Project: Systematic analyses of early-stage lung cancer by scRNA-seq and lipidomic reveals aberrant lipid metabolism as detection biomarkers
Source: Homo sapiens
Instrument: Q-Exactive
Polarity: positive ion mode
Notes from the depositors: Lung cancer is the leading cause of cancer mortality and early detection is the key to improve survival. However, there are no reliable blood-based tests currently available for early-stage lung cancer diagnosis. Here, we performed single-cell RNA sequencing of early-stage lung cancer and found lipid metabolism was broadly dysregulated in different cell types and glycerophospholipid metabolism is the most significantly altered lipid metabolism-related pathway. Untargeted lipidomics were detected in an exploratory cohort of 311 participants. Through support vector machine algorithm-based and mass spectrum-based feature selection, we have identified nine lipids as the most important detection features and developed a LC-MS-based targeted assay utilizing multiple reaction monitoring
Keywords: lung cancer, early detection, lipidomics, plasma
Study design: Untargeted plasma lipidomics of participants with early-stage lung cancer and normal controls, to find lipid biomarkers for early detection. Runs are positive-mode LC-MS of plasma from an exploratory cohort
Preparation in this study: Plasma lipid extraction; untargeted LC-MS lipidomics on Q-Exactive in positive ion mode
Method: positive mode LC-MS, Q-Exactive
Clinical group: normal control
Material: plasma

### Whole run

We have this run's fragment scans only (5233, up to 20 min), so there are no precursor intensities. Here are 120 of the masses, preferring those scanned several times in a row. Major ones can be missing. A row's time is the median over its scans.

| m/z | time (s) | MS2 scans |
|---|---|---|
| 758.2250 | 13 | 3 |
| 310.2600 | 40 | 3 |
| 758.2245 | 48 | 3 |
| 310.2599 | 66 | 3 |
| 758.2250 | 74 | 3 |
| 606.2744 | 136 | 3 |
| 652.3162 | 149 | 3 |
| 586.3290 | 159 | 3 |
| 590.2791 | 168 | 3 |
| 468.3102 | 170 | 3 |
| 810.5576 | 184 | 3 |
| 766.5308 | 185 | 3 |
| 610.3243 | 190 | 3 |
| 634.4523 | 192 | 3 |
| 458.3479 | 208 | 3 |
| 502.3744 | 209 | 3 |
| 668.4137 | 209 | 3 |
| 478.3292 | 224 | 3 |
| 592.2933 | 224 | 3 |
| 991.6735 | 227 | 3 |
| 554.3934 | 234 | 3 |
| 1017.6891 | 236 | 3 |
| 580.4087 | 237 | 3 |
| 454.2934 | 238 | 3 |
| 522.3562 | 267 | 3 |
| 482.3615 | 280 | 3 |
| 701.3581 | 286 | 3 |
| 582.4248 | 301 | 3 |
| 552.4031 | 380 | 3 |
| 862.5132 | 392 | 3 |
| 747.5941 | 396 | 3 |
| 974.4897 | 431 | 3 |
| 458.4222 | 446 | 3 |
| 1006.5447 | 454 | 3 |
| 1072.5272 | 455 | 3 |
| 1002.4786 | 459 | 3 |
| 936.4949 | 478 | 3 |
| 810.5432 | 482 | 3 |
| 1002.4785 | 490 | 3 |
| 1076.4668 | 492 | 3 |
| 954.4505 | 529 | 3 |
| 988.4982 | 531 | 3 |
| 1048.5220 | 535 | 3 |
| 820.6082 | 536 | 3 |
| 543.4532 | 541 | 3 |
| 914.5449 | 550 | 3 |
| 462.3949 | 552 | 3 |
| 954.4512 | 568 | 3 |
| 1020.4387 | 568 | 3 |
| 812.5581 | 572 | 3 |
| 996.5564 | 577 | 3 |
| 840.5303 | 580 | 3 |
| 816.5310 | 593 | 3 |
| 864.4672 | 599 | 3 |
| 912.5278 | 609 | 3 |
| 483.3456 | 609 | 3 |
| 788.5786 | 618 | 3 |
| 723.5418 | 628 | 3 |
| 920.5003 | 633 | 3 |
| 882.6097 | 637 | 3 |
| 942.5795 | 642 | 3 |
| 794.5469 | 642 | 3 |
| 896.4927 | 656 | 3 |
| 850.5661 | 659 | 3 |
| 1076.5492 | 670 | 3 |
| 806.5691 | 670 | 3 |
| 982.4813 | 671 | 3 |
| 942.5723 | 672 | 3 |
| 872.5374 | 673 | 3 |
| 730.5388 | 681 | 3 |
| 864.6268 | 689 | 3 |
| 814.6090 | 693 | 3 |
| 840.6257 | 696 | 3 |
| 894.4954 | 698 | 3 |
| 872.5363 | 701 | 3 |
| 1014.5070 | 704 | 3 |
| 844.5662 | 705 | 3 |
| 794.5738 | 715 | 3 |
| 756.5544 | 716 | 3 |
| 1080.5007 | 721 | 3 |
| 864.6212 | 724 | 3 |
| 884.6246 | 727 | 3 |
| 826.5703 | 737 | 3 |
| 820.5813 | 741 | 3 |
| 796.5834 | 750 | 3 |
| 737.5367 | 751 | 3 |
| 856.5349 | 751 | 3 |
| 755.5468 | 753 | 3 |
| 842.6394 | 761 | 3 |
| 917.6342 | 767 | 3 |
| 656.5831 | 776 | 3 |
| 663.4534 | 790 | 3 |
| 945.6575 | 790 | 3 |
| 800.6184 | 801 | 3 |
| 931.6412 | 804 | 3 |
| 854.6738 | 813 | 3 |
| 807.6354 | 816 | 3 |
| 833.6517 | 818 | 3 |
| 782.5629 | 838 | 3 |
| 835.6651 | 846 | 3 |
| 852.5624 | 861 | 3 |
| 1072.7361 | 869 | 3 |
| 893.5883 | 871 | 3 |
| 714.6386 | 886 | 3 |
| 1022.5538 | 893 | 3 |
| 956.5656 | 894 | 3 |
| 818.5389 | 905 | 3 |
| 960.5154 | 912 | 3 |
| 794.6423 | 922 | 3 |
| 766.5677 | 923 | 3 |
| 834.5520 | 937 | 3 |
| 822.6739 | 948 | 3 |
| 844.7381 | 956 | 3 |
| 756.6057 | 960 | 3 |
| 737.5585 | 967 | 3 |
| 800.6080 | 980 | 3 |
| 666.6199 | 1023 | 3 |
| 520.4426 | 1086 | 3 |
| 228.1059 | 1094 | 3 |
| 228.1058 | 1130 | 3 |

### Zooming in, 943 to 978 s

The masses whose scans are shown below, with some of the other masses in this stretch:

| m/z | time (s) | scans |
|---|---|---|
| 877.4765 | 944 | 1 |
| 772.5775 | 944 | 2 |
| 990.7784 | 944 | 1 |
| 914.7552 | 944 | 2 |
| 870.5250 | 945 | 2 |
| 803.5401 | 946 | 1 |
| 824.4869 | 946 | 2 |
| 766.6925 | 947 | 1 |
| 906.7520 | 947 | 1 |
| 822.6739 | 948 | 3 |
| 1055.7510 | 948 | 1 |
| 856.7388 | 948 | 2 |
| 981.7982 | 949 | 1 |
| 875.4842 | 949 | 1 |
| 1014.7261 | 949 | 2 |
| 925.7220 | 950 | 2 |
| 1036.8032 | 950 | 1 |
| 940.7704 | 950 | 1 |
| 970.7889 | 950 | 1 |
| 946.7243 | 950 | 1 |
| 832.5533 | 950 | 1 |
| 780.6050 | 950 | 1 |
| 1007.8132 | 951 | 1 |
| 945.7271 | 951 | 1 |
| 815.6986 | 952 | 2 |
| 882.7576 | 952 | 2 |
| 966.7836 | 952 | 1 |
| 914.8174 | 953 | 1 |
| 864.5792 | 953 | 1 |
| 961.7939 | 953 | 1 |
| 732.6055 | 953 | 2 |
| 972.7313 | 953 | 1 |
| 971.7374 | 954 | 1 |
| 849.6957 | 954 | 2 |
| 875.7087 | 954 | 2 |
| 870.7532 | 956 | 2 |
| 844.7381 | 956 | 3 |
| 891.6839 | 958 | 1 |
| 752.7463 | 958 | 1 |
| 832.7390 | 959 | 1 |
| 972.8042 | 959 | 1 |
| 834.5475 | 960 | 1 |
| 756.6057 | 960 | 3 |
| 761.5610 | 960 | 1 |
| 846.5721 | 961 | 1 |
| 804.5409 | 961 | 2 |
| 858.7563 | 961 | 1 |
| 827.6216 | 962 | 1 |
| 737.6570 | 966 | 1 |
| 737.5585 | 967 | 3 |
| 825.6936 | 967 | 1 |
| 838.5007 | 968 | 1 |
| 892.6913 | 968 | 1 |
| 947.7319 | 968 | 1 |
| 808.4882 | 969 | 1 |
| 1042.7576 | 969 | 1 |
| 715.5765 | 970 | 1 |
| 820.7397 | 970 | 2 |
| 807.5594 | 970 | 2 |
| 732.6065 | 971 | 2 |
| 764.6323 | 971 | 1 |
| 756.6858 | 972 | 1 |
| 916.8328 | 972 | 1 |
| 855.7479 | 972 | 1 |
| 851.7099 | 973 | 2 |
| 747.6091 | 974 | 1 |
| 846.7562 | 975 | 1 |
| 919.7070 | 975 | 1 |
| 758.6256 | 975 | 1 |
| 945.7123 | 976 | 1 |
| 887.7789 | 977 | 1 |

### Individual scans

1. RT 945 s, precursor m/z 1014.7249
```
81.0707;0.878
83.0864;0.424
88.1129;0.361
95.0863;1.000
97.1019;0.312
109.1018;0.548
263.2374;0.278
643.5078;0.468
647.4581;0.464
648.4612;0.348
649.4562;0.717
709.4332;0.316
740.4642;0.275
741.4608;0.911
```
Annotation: Low-mass fragments fit 109.1018 C8H13+, 97.1019 C7H13+, 95.0863 C7H11+, 88.1129 C5H14N+, 83.0864 C6H11+, 81.0707 C6H9+. No confident formula. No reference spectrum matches.

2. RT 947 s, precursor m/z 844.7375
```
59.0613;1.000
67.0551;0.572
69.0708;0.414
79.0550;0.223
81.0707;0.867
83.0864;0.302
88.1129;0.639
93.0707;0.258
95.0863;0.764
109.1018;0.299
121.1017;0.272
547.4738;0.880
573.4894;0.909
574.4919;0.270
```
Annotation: The ion is C53H98NO6+. Class: Glycerolipids.
Fragment ions: 573.4894 = C37H65O4+; 547.4738 = C35H63O4+; 121.1017 = C9H13+; 109.1018 = C8H13+; 95.0863 = C7H11+; 93.0707 = C7H9+; 83.0864 = C6H11+; 81.0707 = C6H9+; 79.0550 = C6H7+; 69.0708 = C5H9+; 67.0551 = C5H7+

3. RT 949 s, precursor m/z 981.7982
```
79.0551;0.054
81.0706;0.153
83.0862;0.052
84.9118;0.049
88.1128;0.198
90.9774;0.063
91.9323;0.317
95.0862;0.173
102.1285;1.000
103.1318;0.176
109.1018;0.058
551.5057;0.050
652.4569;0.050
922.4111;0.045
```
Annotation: Low-mass fragments fit 109.1018 C8H13+, 102.1285 C6H16N+, 95.0862 C7H11+, 88.1128 C5H14N+, 83.0862 C6H11+, 81.0706 C6H9+, 79.0551 C6H7+. No confident formula. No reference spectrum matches.

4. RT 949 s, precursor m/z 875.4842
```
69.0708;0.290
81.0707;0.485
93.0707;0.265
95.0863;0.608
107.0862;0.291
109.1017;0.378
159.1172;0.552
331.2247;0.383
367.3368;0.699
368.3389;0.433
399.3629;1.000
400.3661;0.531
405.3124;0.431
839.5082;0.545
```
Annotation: Precursor loses HCl to 839.5082. Low-mass fragments fit 109.1017 C8H13+, 107.0862 C8H11+, 95.0863 C7H11+, 93.0707 C7H9+, 81.0707 C6H9+, 69.0708 C5H9+. No confident formula. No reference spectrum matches.

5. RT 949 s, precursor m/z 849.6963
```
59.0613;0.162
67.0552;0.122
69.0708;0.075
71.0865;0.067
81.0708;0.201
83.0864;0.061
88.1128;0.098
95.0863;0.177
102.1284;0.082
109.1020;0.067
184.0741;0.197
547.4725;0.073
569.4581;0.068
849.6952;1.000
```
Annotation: Low-mass fragments fit 109.1020 C8H13+, 102.1284 C6H16N+, 95.0863 C7H11+, 88.1128 C5H14N+, 83.0864 C6H11+, 81.0708 C6H9+, 71.0865 C5H11+, 69.0708 C5H9+, 67.0552 C5H7+, 59.0613 C2H7N2+. No confident formula. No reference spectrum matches.

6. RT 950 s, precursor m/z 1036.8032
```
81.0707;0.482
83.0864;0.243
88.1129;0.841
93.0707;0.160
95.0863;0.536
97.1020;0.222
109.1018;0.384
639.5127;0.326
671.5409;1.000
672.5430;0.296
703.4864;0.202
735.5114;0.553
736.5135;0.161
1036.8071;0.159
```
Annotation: Low-mass fragments fit 109.1018 C8H13+, 97.1020 C7H13+, 95.0863 C7H11+, 93.0707 C7H9+, 88.1129 C5H14N+, 83.0864 C6H11+, 81.0707 C6H9+. No confident formula. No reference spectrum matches.

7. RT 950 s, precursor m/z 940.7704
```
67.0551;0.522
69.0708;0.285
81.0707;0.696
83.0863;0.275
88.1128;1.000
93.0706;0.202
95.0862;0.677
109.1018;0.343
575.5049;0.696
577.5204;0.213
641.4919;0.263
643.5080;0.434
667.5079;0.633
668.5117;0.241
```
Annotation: Ion formula probably C57H107KNO6+. Another ion of the same compound would help confirm this.
Fragment ions: 667.5079 = C41H72KO4+; 643.5080 = C39H72KO4+; 641.4919 = C39H70KO4+; 577.5204 = C37H69O4+; 575.5049 = C37H67O4+; 109.1018 = C8H13+; 95.0862 = C7H11+; 93.0706 = C7H9+; 88.1128 = C5H14N+; 83.0863 = C6H11+; 81.0707 = C6H9+; 69.0708 = C5H9+; 67.0551 = C5H7+

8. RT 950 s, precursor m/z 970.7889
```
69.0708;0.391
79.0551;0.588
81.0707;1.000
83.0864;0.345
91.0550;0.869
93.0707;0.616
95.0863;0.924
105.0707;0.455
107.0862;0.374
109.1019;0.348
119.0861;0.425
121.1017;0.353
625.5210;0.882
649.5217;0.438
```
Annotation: Ion formula probably C63H104NO6+. Class: Glycerolipids.
Fragment ions: 649.5217 = C43H69O4+; 625.5210 = C41H69O4+; 121.1017 = C9H13+; 119.0861 = C9H11+; 109.1019 = C8H13+; 107.0862 = C8H11+; 105.0707 = C8H9+; 95.0863 = C7H11+; 93.0707 = C7H9+; 91.0550 = C7H7+; 83.0864 = C6H11+; 81.0707 = C6H9+; 79.0551 = C6H7+; 69.0708 = C5H9+

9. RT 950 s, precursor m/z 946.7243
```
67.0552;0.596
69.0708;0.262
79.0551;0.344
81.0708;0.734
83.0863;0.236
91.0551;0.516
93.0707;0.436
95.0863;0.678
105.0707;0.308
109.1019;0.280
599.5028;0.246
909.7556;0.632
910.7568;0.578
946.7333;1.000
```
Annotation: Ion formula probably C58H101KNO6+. Another ion of the same compound would help confirm this.
Fragment ions: 946.7333 = C58H101KNO6+ (precursor); 109.1019 = C8H13+; 105.0707 = C8H9+; 95.0863 = C7H11+; 93.0707 = C7H9+; 91.0551 = C7H7+; 83.0863 = C6H11+; 81.0708 = C6H9+; 79.0551 = C6H7+; 69.0708 = C5H9+; 67.0552 = C5H7+

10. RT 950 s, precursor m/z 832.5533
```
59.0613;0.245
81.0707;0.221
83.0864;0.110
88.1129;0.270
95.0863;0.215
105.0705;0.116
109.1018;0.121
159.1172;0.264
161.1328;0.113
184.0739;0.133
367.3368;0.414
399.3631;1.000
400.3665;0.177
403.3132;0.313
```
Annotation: Low-mass fragments fit 109.1018 C8H13+, 105.0705 C8H9+, 95.0863 C7H11+, 88.1129 C5H14N+, 83.0864 C6H11+, 81.0707 C6H9+, 59.0613 C2H7N2+. No confident formula. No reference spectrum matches.

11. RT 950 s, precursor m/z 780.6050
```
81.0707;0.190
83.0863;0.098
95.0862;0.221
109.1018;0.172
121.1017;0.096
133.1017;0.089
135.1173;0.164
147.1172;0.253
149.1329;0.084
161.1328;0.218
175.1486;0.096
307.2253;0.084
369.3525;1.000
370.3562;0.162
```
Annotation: Low-mass fragments fit 121.1017 C9H13+, 109.1018 C8H13+, 95.0862 C7H11+, 83.0863 C6H11+, 81.0707 C6H9+. No confident formula. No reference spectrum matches.

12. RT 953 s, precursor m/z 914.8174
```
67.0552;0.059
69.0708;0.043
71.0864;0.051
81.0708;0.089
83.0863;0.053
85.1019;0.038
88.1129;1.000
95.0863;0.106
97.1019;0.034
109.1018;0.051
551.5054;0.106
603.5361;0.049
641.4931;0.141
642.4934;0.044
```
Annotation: Ion formula probably C58H108NO6+.
Fragment ions: 603.5361 = C39H71O4+; 551.5054 = C35H67O4+; 109.1018 = C8H13+; 95.0863 = C7H11+; 83.0863 = C6H11+; 81.0708 = C6H9+; 71.0864 = C5H11+; 69.0708 = C5H9+; 67.0552 = C5H7+

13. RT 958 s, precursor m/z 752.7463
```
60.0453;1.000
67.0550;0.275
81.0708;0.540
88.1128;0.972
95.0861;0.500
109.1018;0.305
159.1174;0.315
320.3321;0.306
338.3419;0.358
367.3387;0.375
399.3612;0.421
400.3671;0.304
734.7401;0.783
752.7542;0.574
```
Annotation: Precursor loses H2O to 734.7401. Low-mass fragments fit 109.1018 C8H13+, 95.0861 C7H11+, 88.1128 C5H14N+, 81.0708 C6H9+, 67.0550 C5H7+, 60.0453 C2H6NO+. No confident formula. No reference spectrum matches.

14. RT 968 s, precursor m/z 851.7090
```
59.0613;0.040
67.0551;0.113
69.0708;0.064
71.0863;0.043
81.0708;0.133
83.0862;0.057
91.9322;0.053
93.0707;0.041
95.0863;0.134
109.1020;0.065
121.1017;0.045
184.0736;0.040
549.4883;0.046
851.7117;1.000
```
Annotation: Low-mass fragments fit 121.1017 C9H13+, 109.1020 C8H13+, 95.0863 C7H11+, 93.0707 C7H9+, 83.0862 C6H11+, 81.0708 C6H9+, 71.0863 C5H11+, 69.0708 C5H9+, 67.0551 C5H7+, 59.0613 C2H7N2+. No confident formula. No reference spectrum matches.

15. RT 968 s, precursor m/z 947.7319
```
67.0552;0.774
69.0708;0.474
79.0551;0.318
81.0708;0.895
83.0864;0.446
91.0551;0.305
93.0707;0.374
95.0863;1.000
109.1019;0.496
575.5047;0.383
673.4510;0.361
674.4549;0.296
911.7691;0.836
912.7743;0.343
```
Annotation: Low-mass fragments fit 109.1019 C8H13+, 95.0863 C7H11+, 93.0707 C7H9+, 91.0551 C7H7+, 83.0864 C6H11+, 81.0708 C6H9+, 79.0551 C6H7+, 69.0708 C5H9+, 67.0552 C5H7+. No confident formula. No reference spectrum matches.

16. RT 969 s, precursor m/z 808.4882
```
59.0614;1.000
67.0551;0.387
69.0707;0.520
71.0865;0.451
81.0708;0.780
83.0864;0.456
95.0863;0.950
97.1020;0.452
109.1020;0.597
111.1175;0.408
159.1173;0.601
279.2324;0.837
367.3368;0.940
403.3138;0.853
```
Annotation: Low-mass fragments fit 111.1175 C8H15+, 109.1020 C8H13+, 97.1020 C7H13+, 95.0863 C7H11+, 83.0864 C6H11+, 81.0708 C6H9+, 71.0865 C5H11+, 69.0707 C5H9+, 67.0551 C5H7+, 59.0614 C2H7N2+. No confident formula. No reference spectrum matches.

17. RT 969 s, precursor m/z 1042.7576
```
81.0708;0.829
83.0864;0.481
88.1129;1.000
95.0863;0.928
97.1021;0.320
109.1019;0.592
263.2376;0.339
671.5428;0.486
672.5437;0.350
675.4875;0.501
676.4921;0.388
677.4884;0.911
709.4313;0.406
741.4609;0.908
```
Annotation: Low-mass fragments fit 109.1019 C8H13+, 97.1021 C7H13+, 95.0863 C7H11+, 88.1129 C5H14N+, 83.0864 C6H11+, 81.0708 C6H9+. No confident formula. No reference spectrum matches.

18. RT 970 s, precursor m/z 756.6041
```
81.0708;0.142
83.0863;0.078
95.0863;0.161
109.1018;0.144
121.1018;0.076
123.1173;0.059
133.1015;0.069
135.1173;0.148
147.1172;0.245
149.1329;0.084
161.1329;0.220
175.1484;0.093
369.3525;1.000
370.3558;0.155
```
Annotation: Low-mass fragments fit 121.1018 C9H13+, 109.1018 C8H13+, 95.0863 C7H11+, 83.0863 C6H11+, 81.0708 C6H9+. Tentative formulas, best first: C43H82NO9+ 0.12. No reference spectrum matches.

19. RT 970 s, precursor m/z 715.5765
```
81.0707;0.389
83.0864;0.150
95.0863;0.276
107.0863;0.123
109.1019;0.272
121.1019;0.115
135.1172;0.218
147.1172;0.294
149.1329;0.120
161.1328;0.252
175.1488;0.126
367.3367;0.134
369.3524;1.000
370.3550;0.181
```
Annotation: Ion formula probably C47H80KO2+.
Fragment ions: 369.3524 = C27H45+; 367.3367 = C27H43+; 175.1488 = C13H19+; 161.1328 = C12H17+; 149.1329 = C11H17+; 147.1172 = C11H15+; 135.1172 = C10H15+; 121.1019 = C9H13+; 109.1019 = C8H13+; 107.0863 = C8H11+; 95.0863 = C7H11+; 83.0864 = C6H11+; 81.0707 = C6H9+

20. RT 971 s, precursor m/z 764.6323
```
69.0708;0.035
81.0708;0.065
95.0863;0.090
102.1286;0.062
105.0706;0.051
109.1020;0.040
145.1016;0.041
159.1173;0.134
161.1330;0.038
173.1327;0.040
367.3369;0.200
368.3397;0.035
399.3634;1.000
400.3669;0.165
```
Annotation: Low-mass fragments fit 105.0706 C8H9+, 102.1286 C6H16N+, 95.0863 C7H11+, 81.0708 C6H9+. No confident formula. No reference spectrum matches.

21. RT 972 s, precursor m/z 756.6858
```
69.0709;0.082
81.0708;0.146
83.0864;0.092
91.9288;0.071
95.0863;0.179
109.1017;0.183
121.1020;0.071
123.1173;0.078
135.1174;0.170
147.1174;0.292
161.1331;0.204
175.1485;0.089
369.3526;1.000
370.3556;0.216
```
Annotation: Tentative formulas, best first: C49H90NO4+ 0.54. Top candidate: [M+NH4]+ of C49H86O4. Assuming C49H90NO4+: assigned product ions: 369.3526 C27H45+, 175.1485 C13H19+, 161.1331 C12H17+, 147.1174 C11H15+, 135.1174 C10H15+, 123.1173 C9H15+, 121.1020 C9H13+, 109.1017 C8H13+, 95.0863 C7H11+, 83.0864 C6H11+, 81.0708 C6H9+, 69.0709 C5H9+. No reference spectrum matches.

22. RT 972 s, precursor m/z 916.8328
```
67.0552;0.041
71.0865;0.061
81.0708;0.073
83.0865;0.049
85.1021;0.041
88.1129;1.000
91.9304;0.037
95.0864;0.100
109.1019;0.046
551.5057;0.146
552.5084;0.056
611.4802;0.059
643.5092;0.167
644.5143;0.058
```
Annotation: Low-mass fragments fit 95.0864 C7H11+, 88.1129 C5H14N+, 81.0708 C6H9+, 71.0865 C5H11+. No confident formula. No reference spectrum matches.

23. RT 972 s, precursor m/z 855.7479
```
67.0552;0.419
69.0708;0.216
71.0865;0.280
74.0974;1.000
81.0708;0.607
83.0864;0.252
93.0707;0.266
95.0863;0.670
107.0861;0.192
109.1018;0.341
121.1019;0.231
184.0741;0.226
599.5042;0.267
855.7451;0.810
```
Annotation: Low-mass fragments fit 121.1019 C9H13+, 109.1018 C8H13+, 107.0861 C8H11+, 95.0863 C7H11+, 93.0707 C7H9+, 83.0864 C6H11+, 81.0708 C6H9+, 74.0974 C4H12N+, 71.0865 C5H11+, 69.0708 C5H9+, 67.0552 C5H7+. No confident formula. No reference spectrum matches.

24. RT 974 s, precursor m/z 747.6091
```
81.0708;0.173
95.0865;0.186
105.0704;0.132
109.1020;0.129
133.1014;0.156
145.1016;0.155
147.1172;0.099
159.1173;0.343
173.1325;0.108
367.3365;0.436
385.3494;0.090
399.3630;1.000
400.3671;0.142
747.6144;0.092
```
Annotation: Low-mass fragments fit 109.1020 C8H13+, 105.0704 C8H9+, 95.0865 C7H11+, 81.0708 C6H9+. Tentative formulas, best first: C53H79O2+ 0.22; C41H83N2O9+ 0.15. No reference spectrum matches.

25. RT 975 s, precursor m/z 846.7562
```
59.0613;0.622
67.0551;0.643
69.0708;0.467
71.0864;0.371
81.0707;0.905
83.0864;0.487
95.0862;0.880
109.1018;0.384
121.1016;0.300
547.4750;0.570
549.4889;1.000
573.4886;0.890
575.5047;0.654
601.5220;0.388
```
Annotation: Lipid: TG 50:3 (C53H96O6, [M+NH4]+).
Fragment ions: 601.5220 = C39H69O4+; 575.5047 = C37H67O4+; 573.4886 = C37H65O4+; 549.4889 = C35H65O4+; 547.4750 = C35H63O4+; 121.1016 = C9H13+; 109.1018 = C8H13+; 95.0862 = C7H11+; 83.0864 = C6H11+; 81.0707 = C6H9+; 71.0864 = C5H11+; 69.0708 = C5H9+; 67.0551 = C5H7+

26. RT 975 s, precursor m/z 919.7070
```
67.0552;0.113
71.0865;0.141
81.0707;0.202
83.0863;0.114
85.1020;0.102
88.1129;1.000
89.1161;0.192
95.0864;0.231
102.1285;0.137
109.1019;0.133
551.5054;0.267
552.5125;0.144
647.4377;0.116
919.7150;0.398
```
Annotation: Low-mass fragments fit 109.1019 C8H13+, 102.1285 C6H16N+, 95.0864 C7H11+, 88.1129 C5H14N+, 85.1020 C6H13+, 83.0863 C6H11+, 81.0707 C6H9+, 71.0865 C5H11+, 67.0552 C5H7+. No confident formula. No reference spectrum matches.

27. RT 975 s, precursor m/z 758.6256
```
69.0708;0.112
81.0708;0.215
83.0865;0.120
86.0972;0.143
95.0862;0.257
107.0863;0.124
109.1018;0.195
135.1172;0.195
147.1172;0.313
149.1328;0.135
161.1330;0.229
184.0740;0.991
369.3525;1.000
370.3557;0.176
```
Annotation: Low-mass fragments fit 109.1018 C8H13+, 107.0863 C8H11+, 95.0862 C7H11+, 86.0972 C5H12N+, 83.0865 C6H11+, 81.0708 C6H9+, 69.0708 C5H9+. No confident formula. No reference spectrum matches.

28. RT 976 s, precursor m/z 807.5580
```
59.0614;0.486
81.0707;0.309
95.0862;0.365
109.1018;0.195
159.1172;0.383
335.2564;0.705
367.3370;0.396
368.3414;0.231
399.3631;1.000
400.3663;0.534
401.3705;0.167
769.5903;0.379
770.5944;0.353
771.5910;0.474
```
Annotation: Low-mass fragments fit 109.1018 C8H13+, 95.0862 C7H11+, 81.0707 C6H9+, 59.0614 C2H7N2+. No confident formula. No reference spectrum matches.

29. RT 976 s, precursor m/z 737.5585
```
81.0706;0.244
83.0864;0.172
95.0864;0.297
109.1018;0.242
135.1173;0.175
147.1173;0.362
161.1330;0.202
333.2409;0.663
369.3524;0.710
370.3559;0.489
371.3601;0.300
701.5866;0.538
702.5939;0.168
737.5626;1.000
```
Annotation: Precursor loses HCl to 701.5866. Low-mass fragments fit 109.1018 C8H13+, 95.0864 C7H11+, 83.0864 C6H11+, 81.0706 C6H9+. No confident formula. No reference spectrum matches.

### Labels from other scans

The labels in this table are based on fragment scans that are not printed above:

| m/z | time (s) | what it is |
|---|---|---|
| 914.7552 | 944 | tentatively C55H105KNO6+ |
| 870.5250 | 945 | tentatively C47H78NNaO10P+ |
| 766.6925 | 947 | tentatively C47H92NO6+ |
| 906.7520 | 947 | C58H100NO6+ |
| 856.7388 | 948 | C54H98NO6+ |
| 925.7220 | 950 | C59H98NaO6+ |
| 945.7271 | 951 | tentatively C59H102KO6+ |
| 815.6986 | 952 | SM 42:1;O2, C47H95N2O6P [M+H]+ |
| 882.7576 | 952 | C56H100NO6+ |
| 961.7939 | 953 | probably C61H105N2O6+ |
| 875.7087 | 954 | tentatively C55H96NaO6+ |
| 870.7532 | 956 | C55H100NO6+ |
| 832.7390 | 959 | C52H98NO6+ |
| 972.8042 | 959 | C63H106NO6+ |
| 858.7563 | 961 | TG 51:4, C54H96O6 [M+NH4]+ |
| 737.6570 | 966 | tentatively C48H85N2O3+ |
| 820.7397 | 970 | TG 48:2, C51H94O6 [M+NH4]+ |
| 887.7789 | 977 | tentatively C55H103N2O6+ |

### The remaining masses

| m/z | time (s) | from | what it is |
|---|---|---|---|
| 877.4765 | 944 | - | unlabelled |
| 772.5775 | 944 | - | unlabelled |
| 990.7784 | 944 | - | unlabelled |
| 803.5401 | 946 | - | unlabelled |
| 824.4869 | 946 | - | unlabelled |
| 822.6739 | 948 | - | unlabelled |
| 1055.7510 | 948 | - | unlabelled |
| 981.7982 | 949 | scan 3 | unlabelled |
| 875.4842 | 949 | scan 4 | unlabelled |
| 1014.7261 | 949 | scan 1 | unlabelled |
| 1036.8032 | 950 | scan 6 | unlabelled |
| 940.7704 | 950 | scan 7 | tentatively C57H107KNO6+ |
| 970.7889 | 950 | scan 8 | tentatively C63H104NO6+ |
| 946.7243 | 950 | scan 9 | tentatively C58H101KNO6+ |
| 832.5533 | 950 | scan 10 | unlabelled |
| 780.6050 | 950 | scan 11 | unlabelled |
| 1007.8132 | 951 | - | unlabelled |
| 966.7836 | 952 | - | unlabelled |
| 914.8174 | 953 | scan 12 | tentatively C58H108NO6+ |
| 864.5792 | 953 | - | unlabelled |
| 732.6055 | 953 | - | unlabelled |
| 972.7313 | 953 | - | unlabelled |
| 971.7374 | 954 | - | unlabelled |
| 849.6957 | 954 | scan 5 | unlabelled |
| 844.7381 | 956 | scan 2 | C53H98NO6+ |
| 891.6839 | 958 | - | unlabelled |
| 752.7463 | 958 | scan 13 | unlabelled |
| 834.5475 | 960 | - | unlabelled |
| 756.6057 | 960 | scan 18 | unlabelled |
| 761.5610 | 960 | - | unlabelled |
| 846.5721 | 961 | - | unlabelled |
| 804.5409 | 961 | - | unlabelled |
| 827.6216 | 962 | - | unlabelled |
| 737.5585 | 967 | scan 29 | unlabelled |
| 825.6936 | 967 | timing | probably [M+Na]+ of the molecule that gives 820.7397 (TG 48:2) |
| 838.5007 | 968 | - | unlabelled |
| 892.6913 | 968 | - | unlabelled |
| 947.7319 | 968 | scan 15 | unlabelled |
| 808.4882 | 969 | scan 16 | unlabelled |
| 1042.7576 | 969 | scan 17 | unlabelled |
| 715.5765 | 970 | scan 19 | tentatively C47H80KO2+ |
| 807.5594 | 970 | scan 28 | unlabelled |
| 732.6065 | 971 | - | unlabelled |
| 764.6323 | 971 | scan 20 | unlabelled |
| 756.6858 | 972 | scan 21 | unlabelled |
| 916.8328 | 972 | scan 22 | unlabelled |
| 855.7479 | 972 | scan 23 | unlabelled |
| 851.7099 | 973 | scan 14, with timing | probably [M+Na]+ of the molecule that gives 846.7562 (TG 50:3) |
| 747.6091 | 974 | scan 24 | unlabelled |
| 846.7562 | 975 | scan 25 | TG 50:3, C53H96O6 [M+NH4]+ |
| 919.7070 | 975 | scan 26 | unlabelled |
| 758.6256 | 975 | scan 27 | unlabelled |
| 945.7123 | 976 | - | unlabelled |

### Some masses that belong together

- At 970 s, 2 masses probably come from one molecule, TG 48:2 (C51H94O6): 820.7397 [M+NH4]+ and 825.6936 [M+Na]+.
- At 975 s, 2 masses probably come from one molecule, TG 50:3 (C53H96O6): 846.7562 [M+NH4]+ and 851.7099 [M+Na]+.